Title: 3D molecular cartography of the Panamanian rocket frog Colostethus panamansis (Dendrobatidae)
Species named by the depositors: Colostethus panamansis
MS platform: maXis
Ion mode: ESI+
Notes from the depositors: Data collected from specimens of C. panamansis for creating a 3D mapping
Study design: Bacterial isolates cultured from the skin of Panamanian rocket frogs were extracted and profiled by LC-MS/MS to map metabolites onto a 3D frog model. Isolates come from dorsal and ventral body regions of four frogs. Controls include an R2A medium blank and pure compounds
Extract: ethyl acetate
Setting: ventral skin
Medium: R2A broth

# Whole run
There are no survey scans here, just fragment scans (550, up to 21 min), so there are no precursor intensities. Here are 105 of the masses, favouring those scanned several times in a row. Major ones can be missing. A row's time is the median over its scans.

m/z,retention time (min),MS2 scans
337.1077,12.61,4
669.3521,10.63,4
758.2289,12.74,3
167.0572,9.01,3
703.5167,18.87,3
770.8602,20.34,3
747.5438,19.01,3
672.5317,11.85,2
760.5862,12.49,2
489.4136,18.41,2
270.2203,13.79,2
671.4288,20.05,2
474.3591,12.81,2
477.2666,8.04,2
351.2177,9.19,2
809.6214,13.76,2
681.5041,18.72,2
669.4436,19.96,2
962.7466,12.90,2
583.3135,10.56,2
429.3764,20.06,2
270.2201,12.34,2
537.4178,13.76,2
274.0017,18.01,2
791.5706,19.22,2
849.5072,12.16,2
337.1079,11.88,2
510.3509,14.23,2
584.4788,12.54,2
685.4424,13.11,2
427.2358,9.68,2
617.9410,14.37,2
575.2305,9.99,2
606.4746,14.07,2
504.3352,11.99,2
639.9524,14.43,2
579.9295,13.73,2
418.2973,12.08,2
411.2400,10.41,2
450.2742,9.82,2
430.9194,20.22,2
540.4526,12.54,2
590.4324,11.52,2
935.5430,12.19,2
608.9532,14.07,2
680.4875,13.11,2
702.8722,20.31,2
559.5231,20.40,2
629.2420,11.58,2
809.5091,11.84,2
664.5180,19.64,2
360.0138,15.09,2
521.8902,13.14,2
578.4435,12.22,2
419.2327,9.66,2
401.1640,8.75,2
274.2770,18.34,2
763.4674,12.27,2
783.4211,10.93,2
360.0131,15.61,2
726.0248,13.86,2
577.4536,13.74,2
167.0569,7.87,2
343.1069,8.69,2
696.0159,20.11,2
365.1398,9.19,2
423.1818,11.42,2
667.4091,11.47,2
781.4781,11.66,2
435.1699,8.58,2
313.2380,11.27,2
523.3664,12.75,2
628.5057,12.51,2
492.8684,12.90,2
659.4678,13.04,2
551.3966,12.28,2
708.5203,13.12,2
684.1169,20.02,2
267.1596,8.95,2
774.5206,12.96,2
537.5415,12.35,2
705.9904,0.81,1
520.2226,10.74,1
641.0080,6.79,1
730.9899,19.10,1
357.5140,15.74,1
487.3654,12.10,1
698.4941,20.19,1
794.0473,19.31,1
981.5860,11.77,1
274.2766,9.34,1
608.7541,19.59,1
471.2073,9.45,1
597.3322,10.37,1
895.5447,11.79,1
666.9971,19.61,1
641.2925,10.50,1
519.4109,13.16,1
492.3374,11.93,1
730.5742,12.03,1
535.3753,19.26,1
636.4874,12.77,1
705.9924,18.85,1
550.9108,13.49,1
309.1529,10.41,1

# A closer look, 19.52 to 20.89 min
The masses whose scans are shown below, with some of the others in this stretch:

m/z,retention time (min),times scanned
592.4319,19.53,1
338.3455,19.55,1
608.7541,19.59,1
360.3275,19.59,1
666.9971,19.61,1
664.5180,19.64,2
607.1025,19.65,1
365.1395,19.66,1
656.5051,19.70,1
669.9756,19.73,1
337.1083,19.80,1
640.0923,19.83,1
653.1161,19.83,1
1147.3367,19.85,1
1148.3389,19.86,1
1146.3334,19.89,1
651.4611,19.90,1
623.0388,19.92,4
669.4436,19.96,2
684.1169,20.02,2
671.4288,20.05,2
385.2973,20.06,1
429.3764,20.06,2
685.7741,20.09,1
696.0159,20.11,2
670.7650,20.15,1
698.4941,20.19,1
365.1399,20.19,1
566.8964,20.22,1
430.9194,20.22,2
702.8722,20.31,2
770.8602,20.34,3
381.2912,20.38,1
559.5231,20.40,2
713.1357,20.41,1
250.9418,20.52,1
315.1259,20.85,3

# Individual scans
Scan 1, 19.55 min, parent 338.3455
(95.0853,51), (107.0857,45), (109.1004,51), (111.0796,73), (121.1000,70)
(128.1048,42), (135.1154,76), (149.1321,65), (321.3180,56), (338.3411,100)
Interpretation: C22H44NO+; most likely C22H43NO as [M+H]+. No structure assigned. Likely class: Fatty Acyls.
Peaks:
- 95.0853 = C7H11+
- 107.0857 = C8H11+
- 109.1004 = C8H13+
- 111.0796 = C7H11O+
- 121.1000 = C9H13+
- 135.1154 = C10H15+
- 149.1321 = C11H17+
- 321.3180 = C22H41O+ loss of NH3
- 338.3411 = C22H44NO+ (precursor)

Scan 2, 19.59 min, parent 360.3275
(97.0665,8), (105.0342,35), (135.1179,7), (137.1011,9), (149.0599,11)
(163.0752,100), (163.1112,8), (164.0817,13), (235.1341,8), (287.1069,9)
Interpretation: Appears at about the same time as scan 1, and the two masses fit one molecule, C22H43NO, as [M+H]+ there and [M+Na]+ here. The ion is then C22H43NNaO+.

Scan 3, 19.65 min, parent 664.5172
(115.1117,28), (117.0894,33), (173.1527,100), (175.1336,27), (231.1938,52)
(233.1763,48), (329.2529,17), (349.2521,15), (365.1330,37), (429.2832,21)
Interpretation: Tentative formulas, best first: C39H70NO7+, score 0.30.

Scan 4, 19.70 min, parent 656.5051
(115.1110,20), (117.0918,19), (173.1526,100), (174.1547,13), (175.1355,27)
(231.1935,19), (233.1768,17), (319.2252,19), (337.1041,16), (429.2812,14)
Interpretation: Tentative formulas, best first: C44H66NO3+, score 0.26; C37H70NO8+, score 0.17.

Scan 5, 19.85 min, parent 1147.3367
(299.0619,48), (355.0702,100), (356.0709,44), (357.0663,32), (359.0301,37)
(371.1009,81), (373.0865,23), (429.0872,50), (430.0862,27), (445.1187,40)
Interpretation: Likely siloxane background ion.

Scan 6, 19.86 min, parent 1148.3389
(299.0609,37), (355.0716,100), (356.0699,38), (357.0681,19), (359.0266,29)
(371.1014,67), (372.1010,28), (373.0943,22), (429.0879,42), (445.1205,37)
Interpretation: Likely siloxane background ion.

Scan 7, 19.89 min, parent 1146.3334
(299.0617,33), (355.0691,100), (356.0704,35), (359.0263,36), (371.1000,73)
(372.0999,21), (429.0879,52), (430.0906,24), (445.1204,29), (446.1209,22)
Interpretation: Likely siloxane background ion.

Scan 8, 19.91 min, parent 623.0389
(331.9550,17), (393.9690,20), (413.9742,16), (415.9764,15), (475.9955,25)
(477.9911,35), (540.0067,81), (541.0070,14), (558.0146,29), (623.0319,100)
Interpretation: Likely inorganic or metal-containing ion. This scan alone may not settle the call.

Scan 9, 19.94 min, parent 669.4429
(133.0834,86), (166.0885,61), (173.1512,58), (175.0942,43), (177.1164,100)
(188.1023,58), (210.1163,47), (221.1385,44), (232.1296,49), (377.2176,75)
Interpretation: Ion formula probably C35H67NaO8P+. Another ion of the same compound would help confirm this.

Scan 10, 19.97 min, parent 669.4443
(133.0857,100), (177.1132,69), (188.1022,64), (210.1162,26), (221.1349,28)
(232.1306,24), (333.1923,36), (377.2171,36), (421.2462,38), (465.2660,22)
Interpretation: Ion formula probably C35H67NaO8P+. Another ion of the same compound would help confirm this.
Peaks:
- 221.1349 = C17H17+
- 421.2462 = C22H39NaO4P+
- 465.2660 = C22H42O8P+

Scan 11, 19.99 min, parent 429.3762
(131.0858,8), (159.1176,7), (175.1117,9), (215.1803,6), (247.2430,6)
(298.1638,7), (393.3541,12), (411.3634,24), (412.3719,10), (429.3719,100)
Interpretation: Ion formula probably C29H49O2+.
Peaks:
- 131.0858 = C10H11+
- 159.1176 = C12H15+
- 175.1117 = C12H15O+
- 215.1803 = C16H23+
- 247.2430 = C18H31+ loss of C11H18O2
- 393.3541 = C29H45+ loss of 2 H2O
- 411.3634 = C29H47O+ loss of H2O
- 429.3719 = C29H49O2+ (precursor)

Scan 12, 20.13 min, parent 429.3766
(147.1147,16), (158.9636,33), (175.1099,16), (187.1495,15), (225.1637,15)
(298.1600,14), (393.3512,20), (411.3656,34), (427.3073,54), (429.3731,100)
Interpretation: Ion formula probably C29H49O2+. This scan alone may not settle the call.

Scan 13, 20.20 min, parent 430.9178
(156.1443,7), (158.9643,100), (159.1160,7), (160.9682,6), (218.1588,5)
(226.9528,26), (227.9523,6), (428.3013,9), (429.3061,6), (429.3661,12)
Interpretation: Likely salt cluster ion. This scan alone may not settle the call.

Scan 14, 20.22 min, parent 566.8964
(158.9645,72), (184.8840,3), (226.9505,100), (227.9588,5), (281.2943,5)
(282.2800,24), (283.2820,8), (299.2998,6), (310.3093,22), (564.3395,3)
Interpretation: Probably not a sample metabolite as such: salt cluster ion, C8O8F12Na5+.

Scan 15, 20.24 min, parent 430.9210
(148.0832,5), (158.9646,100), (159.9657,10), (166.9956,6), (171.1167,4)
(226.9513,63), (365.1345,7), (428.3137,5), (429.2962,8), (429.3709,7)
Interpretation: Likely inorganic or metal-containing ion. This scan alone may not settle the call.

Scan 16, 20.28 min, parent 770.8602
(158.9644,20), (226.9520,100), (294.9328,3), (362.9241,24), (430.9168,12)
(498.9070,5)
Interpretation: Probably not a sample metabolite as such: salt cluster ion, C11H7O18F6Na10+. This scan alone may not settle the call.

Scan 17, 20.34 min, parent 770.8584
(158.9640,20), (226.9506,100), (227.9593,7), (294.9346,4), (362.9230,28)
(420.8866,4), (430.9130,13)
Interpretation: Probably not a sample metabolite as such: salt cluster ion, C11H7O18F6Na10+. This scan alone may not settle the call.

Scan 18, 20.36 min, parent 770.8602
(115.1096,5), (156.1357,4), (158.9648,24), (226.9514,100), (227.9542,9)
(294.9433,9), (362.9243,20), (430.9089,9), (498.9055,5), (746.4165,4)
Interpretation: Probably not a sample metabolite as such: salt cluster ion, C11H7O18F6Na10+.

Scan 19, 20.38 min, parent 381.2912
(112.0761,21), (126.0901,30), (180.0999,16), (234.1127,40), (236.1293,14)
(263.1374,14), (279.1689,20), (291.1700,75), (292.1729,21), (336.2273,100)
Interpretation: C20H37N4O3+; most likely C20H36N4O3 as [M+H]+. No structure assigned.
Peaks:
- 112.0761 = C6H10NO+
- 236.1293 = C13H18NO3+ loss of C7H19N3
- 279.1689 = C15H23N2O3+ loss of C5H14N2
- 336.2273 = C18H30N3O3+ loss of C2H7N

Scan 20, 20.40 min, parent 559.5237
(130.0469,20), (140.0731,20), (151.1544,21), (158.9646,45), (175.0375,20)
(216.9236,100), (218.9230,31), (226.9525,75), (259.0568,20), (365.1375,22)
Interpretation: Likely inorganic or metal-containing ion. This scan alone may not settle the call.

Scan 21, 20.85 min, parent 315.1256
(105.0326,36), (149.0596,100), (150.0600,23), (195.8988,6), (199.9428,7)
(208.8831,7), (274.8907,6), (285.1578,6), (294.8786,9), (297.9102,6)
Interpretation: Likely Diethylene glycol dibenzoate, O=C(OCCOCCOC(=O)c1ccccc1)c1ccccc1 or a close isomer (C18H18O5, [M+H]+).
Possible structures for C18H18O5 [M+H]+ (probability):
- Diethylene glycol dibenzoate, O=C(OCCOCCOC(=O)c1ccccc1)c1ccccc1, p=42%
- other, p=58%
Peaks:
- 105.0326 = C7H5O+
- 149.0596 = C9H9O2+ loss of C9H10O3

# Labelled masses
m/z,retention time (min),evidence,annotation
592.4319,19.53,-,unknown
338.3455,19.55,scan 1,probably C22H43NO [M+H]+
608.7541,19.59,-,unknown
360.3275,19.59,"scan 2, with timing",probably [M+Na]+ of the molecule that gives 338.3455 (C22H43NO)
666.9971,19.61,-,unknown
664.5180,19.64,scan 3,unknown
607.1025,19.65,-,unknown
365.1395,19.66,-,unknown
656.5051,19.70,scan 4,unknown
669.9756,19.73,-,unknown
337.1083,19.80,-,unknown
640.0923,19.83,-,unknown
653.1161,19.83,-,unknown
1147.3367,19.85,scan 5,probably a siloxane background ion
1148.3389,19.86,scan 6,probably a siloxane background ion
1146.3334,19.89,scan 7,probably a siloxane background ion
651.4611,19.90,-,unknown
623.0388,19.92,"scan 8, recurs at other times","probably an inorganic or metal-containing ion (perhaps background, or a peak's tail)"
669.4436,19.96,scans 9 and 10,tentatively C35H67NaO8P+
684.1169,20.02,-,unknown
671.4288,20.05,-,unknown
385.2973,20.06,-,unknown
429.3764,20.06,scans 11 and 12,tentatively C29H49O2+
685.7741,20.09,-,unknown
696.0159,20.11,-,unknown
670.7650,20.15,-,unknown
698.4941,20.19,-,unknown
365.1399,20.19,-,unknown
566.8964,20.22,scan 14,probably a salt cluster ion
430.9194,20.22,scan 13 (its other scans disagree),probably a salt cluster ion
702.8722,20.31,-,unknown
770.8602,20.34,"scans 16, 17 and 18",probably a salt cluster ion
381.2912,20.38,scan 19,probably C20H36N4O3 [M+H]+
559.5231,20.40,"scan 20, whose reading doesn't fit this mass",unknown
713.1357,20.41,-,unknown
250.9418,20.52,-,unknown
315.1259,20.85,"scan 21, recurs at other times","likely Diethylene glycol dibenzoate or an isomer, C18H18O5 [M+H]+, usually a lab contaminant (perhaps background, or a peak's tail)"

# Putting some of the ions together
- At 19.55 min, 2 masses probably come from one molecule, C22H43NO: 338.3455 [M+H]+ and 360.3275 [M+Na]+.